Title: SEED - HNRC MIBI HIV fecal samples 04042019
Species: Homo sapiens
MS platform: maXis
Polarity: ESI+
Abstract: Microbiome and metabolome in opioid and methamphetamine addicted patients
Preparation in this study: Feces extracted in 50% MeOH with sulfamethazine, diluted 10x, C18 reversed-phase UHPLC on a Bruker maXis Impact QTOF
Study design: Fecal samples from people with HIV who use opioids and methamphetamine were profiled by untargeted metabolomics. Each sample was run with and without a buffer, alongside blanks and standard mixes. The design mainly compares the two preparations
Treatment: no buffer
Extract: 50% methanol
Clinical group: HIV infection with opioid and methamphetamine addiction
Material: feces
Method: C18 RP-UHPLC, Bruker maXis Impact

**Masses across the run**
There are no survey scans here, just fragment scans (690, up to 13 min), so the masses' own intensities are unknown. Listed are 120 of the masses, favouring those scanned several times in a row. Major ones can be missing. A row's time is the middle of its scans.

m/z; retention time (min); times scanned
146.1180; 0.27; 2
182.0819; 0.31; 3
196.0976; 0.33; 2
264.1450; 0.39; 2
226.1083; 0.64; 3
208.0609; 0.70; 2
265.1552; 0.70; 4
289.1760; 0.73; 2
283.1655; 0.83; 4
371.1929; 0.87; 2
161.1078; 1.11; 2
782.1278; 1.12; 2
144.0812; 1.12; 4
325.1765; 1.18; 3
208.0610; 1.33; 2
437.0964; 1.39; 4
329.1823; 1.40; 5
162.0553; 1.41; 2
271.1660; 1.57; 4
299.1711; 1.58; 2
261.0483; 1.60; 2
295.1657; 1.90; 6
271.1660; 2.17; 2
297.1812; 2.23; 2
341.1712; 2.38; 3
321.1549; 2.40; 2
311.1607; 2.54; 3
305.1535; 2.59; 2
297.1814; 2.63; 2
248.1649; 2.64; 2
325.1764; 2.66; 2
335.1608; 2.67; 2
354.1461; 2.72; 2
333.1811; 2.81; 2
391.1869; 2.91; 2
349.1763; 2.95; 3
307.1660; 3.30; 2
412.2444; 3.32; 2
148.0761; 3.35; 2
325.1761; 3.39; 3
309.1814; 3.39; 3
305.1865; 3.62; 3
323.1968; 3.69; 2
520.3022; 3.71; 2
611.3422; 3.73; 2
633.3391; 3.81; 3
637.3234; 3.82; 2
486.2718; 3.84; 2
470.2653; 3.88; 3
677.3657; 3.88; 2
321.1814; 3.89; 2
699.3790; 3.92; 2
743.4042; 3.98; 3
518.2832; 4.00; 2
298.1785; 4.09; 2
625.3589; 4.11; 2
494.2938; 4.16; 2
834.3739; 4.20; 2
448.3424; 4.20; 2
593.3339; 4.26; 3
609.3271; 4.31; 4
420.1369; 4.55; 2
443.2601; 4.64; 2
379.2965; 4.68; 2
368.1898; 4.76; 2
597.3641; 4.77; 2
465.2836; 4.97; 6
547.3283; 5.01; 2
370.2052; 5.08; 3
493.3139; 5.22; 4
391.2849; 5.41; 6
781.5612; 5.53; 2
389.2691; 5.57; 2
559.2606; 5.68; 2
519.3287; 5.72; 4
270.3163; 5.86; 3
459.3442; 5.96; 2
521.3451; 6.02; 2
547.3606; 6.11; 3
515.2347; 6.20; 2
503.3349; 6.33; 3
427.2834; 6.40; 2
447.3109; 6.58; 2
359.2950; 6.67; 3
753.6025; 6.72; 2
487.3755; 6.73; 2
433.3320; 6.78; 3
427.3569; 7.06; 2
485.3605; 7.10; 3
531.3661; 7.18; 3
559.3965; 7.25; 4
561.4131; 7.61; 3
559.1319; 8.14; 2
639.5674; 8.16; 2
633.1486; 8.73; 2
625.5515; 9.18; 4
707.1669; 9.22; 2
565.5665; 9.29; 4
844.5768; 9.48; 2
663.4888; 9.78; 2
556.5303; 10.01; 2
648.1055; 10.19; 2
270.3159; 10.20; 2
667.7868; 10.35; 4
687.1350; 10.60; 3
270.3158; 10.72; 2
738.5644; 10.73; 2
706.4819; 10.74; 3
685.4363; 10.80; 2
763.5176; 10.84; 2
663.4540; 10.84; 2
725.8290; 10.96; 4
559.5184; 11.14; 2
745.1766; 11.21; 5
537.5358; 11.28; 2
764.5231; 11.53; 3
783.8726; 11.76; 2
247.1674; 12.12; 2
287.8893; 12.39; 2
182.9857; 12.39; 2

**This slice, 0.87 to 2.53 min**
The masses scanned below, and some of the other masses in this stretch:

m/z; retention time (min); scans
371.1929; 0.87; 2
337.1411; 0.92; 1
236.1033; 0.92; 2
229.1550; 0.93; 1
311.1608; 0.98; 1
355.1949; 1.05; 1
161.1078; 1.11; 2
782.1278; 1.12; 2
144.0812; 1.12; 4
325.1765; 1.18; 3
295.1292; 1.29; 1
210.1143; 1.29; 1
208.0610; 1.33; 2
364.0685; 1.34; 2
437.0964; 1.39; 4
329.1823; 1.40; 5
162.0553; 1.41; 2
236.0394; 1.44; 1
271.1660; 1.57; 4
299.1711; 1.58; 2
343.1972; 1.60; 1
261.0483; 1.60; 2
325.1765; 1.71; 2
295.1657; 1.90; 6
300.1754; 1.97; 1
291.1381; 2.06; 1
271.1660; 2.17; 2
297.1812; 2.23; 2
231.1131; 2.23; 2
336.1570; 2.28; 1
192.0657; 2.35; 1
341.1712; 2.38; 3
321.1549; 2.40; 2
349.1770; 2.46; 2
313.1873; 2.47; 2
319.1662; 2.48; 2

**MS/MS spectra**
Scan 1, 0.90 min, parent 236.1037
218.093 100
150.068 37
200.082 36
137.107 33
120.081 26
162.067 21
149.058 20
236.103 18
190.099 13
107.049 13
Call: C11H14N3O3+; most likely C11H13N3O3 as [M+H]+. No structure assigned. (p = 0.97).
Peak assignments: m/z 236.103 C11H14N3O3+ precursor | m/z 218.093 C11H12N3O2+ | m/z 200.082 C11H10N3O+ | m/z 190.099 C10H12N3O+ | m/z 162.067 C8H8N3O+ | m/z 150.068 C9H10O2+• | m/z 137.107 C8H13N2+ | m/z 120.081 C8H10N+ | m/z 107.049 C7H7O+
Possible structures for C11H13N3O3 [M+H]+ (probability): O=C(O)CCCNc1nc2ccc(O)cc2[nH]1 (in silico), p=0.18 | other, p=0.82

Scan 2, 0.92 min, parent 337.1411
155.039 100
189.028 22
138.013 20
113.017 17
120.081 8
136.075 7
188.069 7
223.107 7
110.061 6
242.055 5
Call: Tentative composition C16H21N2O6+. A better scan would help confirm this. Much of the strong signal is not assigned to this ion.

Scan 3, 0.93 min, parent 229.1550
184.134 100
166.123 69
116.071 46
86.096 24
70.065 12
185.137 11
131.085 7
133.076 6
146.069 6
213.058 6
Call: C11H21N2O3+; most likely C11H20N2O3 as [M+H]+. No structure assigned. (p = 0.86).
Peak assignments: m/z 184.134 C10H18NO2+ | m/z 166.123 C10H16NO+ | m/z 133.076 C8H9N2+ | m/z 131.085 C10H11+ | m/z 116.071 C5H10NO2+ | m/z 86.096 C5H12N+ | m/z 70.065 C4H8N+

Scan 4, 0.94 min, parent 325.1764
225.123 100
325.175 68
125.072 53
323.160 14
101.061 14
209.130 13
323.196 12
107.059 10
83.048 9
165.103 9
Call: Fragments with one fitting formula: 165.103 C9H13N2O+. Formula: undetermined. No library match.

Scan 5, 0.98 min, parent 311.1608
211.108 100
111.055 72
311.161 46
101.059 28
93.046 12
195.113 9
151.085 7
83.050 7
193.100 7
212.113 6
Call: Fragments with one fitting formula: 111.055 C5H7N2O+, 83.050 C5H7O+. Formula: undetermined. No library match.

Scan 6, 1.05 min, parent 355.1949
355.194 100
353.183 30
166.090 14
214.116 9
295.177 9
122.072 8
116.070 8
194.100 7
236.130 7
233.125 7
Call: Fragments with one fitting formula: 116.070 C5H10NO2+. Formula: undetermined. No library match.

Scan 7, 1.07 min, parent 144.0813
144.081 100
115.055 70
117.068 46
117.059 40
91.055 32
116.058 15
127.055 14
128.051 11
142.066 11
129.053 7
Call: Ion formula C10H10N+; adduct and structure open. A better scan would help confirm this. (p = 0.98).
Peak assignments: m/z 144.081 C10H10N+ precursor | m/z 128.051 C9H6N+ | m/z 127.055 C10H7+ | m/z 115.055 C9H7+ | m/z 91.055 C7H7+

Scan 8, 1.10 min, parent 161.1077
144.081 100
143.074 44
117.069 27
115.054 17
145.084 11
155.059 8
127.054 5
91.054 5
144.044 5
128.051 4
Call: [M+H]+ of C10H12N2, probably Tryptamine, NCCc1c[nH]c2ccccc12. (p = 0.83). Class: Indoles and derivatives.
Peak assignments: m/z 144.081 C10H10N+ | m/z 143.074 C10H9N+• | m/z 117.069 C9H9+ | m/z 115.054 C9H7+ | m/z 91.054 C7H7+
Possible structures for C10H12N2 [M+H]+ (probability): Tryptamine, NCCc1c[nH]c2ccccc12, p=0.83 | other, p=0.17

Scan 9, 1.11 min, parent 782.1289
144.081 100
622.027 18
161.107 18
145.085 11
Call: Fragments with one fitting formula: 161.107 C10H13N2+, 144.081 C10H10N+. Formula: undetermined. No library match.

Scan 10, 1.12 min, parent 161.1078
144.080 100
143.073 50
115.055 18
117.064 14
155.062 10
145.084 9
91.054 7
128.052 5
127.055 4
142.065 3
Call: [M+H]+ of C10H12N2, probably Tryptamine, NCCc1c[nH]c2ccccc12. (p = 0.83).
Peak assignments: m/z 144.080 C10H10N+ | m/z 143.073 C10H9N+• | m/z 115.055 C9H7+ | m/z 91.054 C7H7+
Possible structures for C10H12N2 [M+H]+ (probability): Tryptamine, NCCc1c[nH]c2ccccc12, p=0.83 | other, p=0.17

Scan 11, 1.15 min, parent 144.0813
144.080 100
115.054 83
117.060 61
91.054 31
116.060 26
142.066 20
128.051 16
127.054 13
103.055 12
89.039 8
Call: Appears at about the same time as scan 8, and the two masses fit one molecule, C10H12N2, as [M+H]+ there and [M+H-NH3]+ here. That would make the ion C10H10N+.
Peak assignments: m/z 144.080 C10H10N+ precursor | m/z 127.054 C10H7+ | m/z 115.054 C9H7+ | m/z 103.055 C8H7+ | m/z 91.054 C7H7+ | m/z 89.039 C7H5+

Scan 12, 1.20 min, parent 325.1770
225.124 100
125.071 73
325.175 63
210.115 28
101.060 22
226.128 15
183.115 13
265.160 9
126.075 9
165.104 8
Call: Fragments with one fitting formula: 125.071 C6H9N2O+, 101.060 C5H9O2+. Ranked ion formulas (unconfirmed): C16H25N2O5+, score 0.10. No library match.

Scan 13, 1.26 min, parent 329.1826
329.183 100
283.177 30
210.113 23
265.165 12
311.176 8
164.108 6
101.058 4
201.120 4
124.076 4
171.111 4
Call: Neutral losses: CH2O2 to 283.177. Ranked ion formulas (unconfirmed): C14H25N4O5+, score 0.62. If right, neutral C14H24N4O5, [M+H]+. If C14H25N4O5+: peaks explained: 283.177 C13H23N4O3+, 265.165 C13H21N4O2+, 210.113 C11H16NO3+, 164.108 C10H14NO+, 124.076 C7H10NO+. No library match.

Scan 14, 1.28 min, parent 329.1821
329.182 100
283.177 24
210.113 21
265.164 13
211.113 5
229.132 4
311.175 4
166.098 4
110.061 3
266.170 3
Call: Neutral losses: CH2O2 to 283.177. Ranked ion formulas (unconfirmed): C14H25N4O5+, score 0.78. If right, neutral C14H24N4O5, [M+H]+. If C14H25N4O5+: fragment formulas: 283.177 C13H23N4O3+, 210.113 C11H16NO3+, 166.098 C8H12N3O+, 110.061 C6H8NO+. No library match.

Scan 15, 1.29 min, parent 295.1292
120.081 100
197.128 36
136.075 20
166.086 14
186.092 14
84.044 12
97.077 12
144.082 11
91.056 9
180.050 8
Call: [M+H]+ of C14H18N2O5; a weak lead is Glutamylphenylalanine, NC(CCC(=O)NC(Cc1ccccc1)C(=O)O)C(=O)O or something close to it. (p = 0.58). Class: Carboxylic acids and derivatives.
Peak assignments: m/z 197.128 C10H17N2O2+ | m/z 186.092 C12H12NO+ | m/z 144.082 C10H10N+ | m/z 136.075 C8H10NO+ | m/z 120.081 C8H10N+ | m/z 84.044 C4H6NO+
Possible structures for C14H18N2O5 [M+H]+ (probability): Glutamylphenylalanine, NC(CCC(=O)NC(Cc1ccccc1)C(=O)O)C(=O)O, p=0.34 | other, p=0.66

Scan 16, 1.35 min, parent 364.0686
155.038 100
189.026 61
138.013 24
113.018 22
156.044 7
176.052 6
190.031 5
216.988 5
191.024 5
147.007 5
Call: [M+H]+ of C10H17N7O2S3; best candidate, uncertain: CC1N=C(CCSCc2csc(N=C(N)N)n2)NS(=O)(=O)N1. (p = 0.64). Class: Azoles.
Peak assignments: m/z 189.026 C5H9N4S2+ | m/z 155.038 C5H7N4S+ | m/z 138.013 C5H4N3S+ | m/z 113.018 C4H5N2S+
Possible structures for C10H17N7O2S3 [M+H]+ (probability): CC1N=C(CCSCc2csc(N=C(N)N)n2)NS(=O)(=O)N1, p=0.64 | other, p=0.36

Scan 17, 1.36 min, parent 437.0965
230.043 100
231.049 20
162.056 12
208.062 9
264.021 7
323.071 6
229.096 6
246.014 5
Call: Tentative composition C20H18N2NaO8+. (p = 0.87).
Peak assignments: m/z 230.043 C10H9NNaO4+ | m/z 208.062 C10H10NO4+

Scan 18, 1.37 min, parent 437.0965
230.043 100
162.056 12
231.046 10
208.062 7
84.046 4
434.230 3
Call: Tentative composition C20H18N2NaO8+. (p = 0.87).
Peak assignments: m/z 230.043 C10H9NNaO4+ | m/z 208.062 C10H10NO4+

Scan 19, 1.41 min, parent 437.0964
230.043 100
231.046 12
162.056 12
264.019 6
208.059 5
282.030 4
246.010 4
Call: Tentative composition C20H18N2NaO8+. (p = 0.87).
Peak assignments: m/z 230.043 C10H9NNaO4+ | m/z 208.059 C8H11NNaO4+ | m/z 162.056 C9H8NO2+

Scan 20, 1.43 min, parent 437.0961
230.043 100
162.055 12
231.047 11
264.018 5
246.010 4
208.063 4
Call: Tentative composition C20H18N2NaO8+. (p = 0.87).
Peak assignments: m/z 230.043 C10H9NNaO4+ | m/z 162.055 C9H8NO2+

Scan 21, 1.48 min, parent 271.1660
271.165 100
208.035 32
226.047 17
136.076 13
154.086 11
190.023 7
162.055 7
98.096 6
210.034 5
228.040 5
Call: Tentative composition C13H23N2O4+. A better scan would help confirm this.

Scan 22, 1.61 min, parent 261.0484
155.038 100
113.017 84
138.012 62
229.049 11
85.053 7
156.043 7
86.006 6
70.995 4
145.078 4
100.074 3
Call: Ion formula C8H13N4O2S2+; adduct and structure open. (p = 0.97). Class: Azoles.
Peak assignments: m/z 155.038 C5H7N4S+ | m/z 138.012 C5H4N3S+ | m/z 113.017 C4H5N2S+ | m/z 86.006 C3H4NS+ | m/z 70.995 C3H3S+

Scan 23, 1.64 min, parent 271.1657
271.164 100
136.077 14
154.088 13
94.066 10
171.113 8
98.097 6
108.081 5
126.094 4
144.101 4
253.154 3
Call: C13H23N2O4+; most likely C13H22N2O4 as [M+H]+. No structure assigned. (p = 0.77).
Peak assignments: m/z 271.164 C13H23N2O4+ precursor | m/z 171.113 C8H15N2O2+ | m/z 136.077 C8H10NO+ | m/z 108.081 C7H10N+ | m/z 98.097 C6H12N+ | m/z 94.066 C6H8N+
Possible structures for C13H22N2O4 [M+H]+ (probability): O=C(O)CCCCN=CCC=NCCCCC(=O)O (in silico), p=0.10 | other, p=0.90

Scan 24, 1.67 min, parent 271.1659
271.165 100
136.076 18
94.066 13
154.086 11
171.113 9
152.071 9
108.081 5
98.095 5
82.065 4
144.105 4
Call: C13H23N2O4+; most likely C13H22N2O4 as [M+H]+. No structure assigned. (p = 0.77).
Peak assignments: m/z 271.165 C13H23N2O4+ precursor | m/z 171.113 C8H15N2O2+ | m/z 154.086 C8H12NO2+ | m/z 152.071 C8H10NO2+ | m/z 136.076 C8H10NO+ | m/z 108.081 C7H10N+ | m/z 94.066 C6H8N+ | m/z 82.065 C5H8N+
Possible structures for C13H22N2O4 [M+H]+ (probability): O=C(O)CCCCN=CCC=NCCCCC(=O)O (in silico), p=0.10 | other, p=0.90

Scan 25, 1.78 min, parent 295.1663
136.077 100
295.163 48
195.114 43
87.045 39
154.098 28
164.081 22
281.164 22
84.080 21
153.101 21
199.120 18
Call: Tentative composition C15H23N2O4+. (p = 0.65).
Peak assignments: m/z 295.163 C15H23N2O4+ precursor | m/z 195.114 C10H15N2O2+ | m/z 136.077 C8H10NO+ | m/z 87.045 C4H7O2+ | m/z 84.080 C5H10N+

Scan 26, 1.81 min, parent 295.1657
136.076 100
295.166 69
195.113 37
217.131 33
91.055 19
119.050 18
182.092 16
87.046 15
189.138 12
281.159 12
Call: C15H23N2O4+; most likely C15H22N2O4 as [M+H]+. No structure assigned. (p = 0.88). Class: Carboxylic acids and derivatives.
Peak assignments: m/z 295.166 C15H23N2O4+ precursor | m/z 195.113 C10H15N2O2+ | m/z 189.138 C12H17N2+ | m/z 136.076 C8H10NO+ | m/z 119.050 C8H7O+ | m/z 91.055 C7H7+

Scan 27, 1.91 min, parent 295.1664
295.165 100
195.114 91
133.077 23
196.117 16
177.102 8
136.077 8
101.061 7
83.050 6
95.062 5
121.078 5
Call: [M+H]+ of C15H22N2O4; probably H-Tyr-Leu-OH, CC(C)CC(NC(=O)C(N)Cc1ccc(O)cc1)C(=O)O or a near isomer. (p = 0.81). Class: Carboxylic acids and derivatives. A better scan would help confirm this.
Peak assignments: m/z 295.165 C15H23N2O4+ precursor | m/z 195.114 C10H15N2O2+ | m/z 136.077 C8H10NO+ | m/z 133.077 C8H9N2+ | m/z 83.050 C5H7O+
Possible structures for C15H22N2O4 [M+H]+ (probability): H-Tyr-Leu-OH, CC(C)CC(NC(=O)C(N)Cc1ccc(O)cc1)C(=O)O, p=0.33 | H-Tyr-Ile-OH, CCC(C)C(NC(=O)C(N)Cc1ccc(O)cc1)C(=O)O, p=0.08 | other, p=0.59

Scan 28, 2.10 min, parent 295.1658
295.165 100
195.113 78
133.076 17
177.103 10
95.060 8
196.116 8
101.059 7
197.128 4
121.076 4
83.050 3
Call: Tentative composition C15H23N2O4+. (p = 0.61).
Peak assignments: m/z 295.165 C15H23N2O4+ precursor | m/z 197.128 C10H17N2O2+ | m/z 195.113 C10H15N2O2+ | m/z 177.103 C10H13N2O+ | m/z 133.076 C8H9N2+ | m/z 121.076 C7H9N2+ | m/z 101.059 C5H9O2+ | m/z 95.060 C5H7N2+ | m/z 83.050 C5H7O+

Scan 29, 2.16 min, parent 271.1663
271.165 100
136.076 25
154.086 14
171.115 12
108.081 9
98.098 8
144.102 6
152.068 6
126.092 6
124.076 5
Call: C13H23N2O4+; most likely C13H22N2O4 as [M+H]+. No structure assigned. (p = 0.76).
Peak assignments: m/z 271.165 C13H23N2O4+ precursor | m/z 154.086 C8H12NO2+ | m/z 144.102 C7H14NO2+ | m/z 136.076 C8H10NO+ | m/z 126.092 C7H12NO+ | m/z 124.076 C7H10NO+ | m/z 108.081 C7H10N+
Possible structures for C13H22N2O4 [M+H]+ (probability): O=C(O)CCCCN=CCC=NCCCCC(=O)O (in silico), p=0.10 | other, p=0.90

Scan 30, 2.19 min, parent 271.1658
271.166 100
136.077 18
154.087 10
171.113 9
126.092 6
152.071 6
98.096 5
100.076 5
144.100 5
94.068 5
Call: Tentative composition C13H23N2O4+. This ion alone may not settle the call. (p = 0.82).
Peak assignments: m/z 271.166 C13H23N2O4+ precursor | m/z 171.113 C8H15N2O2+ | m/z 154.087 C8H12NO2+ | m/z 152.071 C8H10NO2+ | m/z 136.077 C8H10NO+ | m/z 126.092 C7H12NO+ | m/z 100.076 C5H10NO+ | m/z 98.096 C6H12N+

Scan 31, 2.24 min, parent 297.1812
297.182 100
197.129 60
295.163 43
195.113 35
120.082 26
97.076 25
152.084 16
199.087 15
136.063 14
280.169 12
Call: Tentative composition C15H25N2O4+. (p = 0.80).
Peak assignments: m/z 297.182 C15H25N2O4+ precursor | m/z 199.087 C12H11N2O+ | m/z 197.129 C10H17N2O2+ | m/z 195.113 C10H15N2O2+ | m/z 152.084 C9H12O2+• | m/z 136.063 C7H8N2O+• | m/z 120.082 C8H10N+ | m/z 97.076 C5H9N2+

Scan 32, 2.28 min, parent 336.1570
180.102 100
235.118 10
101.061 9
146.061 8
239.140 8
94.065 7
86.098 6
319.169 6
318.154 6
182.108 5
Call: Tentative composition C19H23NNaO3+. This ion alone may not settle the call. (p = 0.53).
Peak assignments: m/z 239.140 C15H20NaO+ | m/z 180.102 C10H14NO2+ | m/z 146.061 C9H8NO+ | m/z 101.061 C5H9O2+ | m/z 94.065 C6H8N+

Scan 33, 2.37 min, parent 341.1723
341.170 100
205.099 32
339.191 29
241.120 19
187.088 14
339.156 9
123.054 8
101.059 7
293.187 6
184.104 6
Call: Ion formula C16H25N2O6+; adduct and structure open. A better scan would help confirm this.

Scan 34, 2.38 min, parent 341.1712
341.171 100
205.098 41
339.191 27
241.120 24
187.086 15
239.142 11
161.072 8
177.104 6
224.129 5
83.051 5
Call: C16H25N2O6+; most likely C16H24N2O6 as [M+H]+. No structure assigned. A better scan would help confirm this. (p = 0.84).
Peak assignments: m/z 341.171 C16H25N2O6+ precursor | m/z 241.120 C11H17N2O4+ | m/z 224.129 C12H18NO3+ | m/z 205.098 C11H13N2O2+ | m/z 187.086 C11H11N2O+

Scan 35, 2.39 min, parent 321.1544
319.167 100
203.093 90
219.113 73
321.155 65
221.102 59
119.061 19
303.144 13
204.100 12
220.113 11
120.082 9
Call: Neutral losses: H2O to 303.144. Fragments with one fitting formula: 119.061 C7H7N2+. Formula: undetermined. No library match.

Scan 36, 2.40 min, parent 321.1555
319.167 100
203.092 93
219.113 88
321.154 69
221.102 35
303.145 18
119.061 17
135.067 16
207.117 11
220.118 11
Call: Neutral losses: H2O to 303.145. Fragments with one fitting formula: 119.061 C7H7N2+. Formula: undetermined. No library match.

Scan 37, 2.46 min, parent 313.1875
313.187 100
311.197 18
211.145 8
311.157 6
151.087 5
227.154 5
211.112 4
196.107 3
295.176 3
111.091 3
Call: Neutral losses: H2O to 295.176. Fragments with one fitting formula: 151.087 C8H11N2O+. Formula: undetermined. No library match.

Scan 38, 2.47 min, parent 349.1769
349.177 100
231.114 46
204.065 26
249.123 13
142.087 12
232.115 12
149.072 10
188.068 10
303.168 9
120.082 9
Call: Tentative composition C18H25N2O5+. (p = 0.54).
Peak assignments: m/z 349.177 C18H25N2O5+ precursor | m/z 249.123 C13H17N2O3+ | m/z 231.114 C13H15N2O2+ | m/z 204.065 C11H10NO3+ | m/z 149.072 C8H9N2O+ | m/z 142.087 C7H12NO2+

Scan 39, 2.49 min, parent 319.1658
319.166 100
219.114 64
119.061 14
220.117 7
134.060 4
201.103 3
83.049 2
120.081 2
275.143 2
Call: Tentative composition C17H23N2O4+. A better scan would help confirm this. (p = 0.70).
Peak assignments: m/z 319.166 C17H23N2O4+ precursor | m/z 219.114 C12H15N2O2+ | m/z 201.103 C12H13N2O+ | m/z 134.060 C8H8NO+ | m/z 119.061 C7H7N2+

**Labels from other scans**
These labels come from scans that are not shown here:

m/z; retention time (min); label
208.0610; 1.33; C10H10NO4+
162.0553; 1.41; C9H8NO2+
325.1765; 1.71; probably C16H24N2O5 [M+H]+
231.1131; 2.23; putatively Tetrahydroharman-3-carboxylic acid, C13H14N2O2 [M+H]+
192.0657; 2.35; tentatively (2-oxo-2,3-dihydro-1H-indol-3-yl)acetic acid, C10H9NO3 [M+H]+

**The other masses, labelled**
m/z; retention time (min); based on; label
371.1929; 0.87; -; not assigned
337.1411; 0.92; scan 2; tentatively C16H21N2O6+ (the spectrum may be mixed)
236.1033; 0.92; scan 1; probably C11H13N3O3 [M+H]+
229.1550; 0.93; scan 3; probably C11H20N2O3 [M+H]+
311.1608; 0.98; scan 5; not assigned
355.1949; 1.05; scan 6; not assigned
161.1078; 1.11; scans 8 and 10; likely Tryptamine, C10H12N2 [M+H]+
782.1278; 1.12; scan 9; not assigned
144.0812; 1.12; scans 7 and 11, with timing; probably [M+H-NH3]+ of the molecule that gives 161.1078 (likely Tryptamine)
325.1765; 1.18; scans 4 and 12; not assigned
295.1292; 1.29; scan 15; tentatively Glutamylphenylalanine or an isomer, C14H18N2O5 [M+H]+
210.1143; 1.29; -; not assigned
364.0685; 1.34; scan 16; tentatively CC1N=C(CCSCc2csc(N=C(N)N)n2)NS(=O)(=O)N1, C10H17N7O2S3 [M+H]+
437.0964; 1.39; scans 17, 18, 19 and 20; tentatively C20H18N2NaO8+
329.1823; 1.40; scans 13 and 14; not assigned
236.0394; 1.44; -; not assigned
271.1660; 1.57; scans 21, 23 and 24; probably C13H22N2O4 [M+H]+
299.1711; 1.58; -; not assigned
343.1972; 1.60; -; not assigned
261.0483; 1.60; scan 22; C8H13N4O2S2+
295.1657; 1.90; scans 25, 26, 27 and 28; likely H-Tyr-Leu-OH or an isomer, C15H22N2O4 [M+H]+
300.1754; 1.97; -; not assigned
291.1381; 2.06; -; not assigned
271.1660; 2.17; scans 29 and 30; probably C13H22N2O4 [M+H]+
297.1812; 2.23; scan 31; tentatively C15H25N2O4+
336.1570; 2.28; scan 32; tentatively C19H23NNaO3+
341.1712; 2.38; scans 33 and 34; probably C16H24N2O6 [M+H]+
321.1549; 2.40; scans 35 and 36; not assigned
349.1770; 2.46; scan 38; tentatively C18H25N2O5+
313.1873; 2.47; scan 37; not assigned
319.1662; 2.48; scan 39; tentatively C17H23N2O4+

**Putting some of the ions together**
- At 1.11 min, 2 masses probably come from one molecule, likely Tryptamine (C10H12N2): 161.1078 [M+H]+ and 144.0812 [M+H-NH3]+.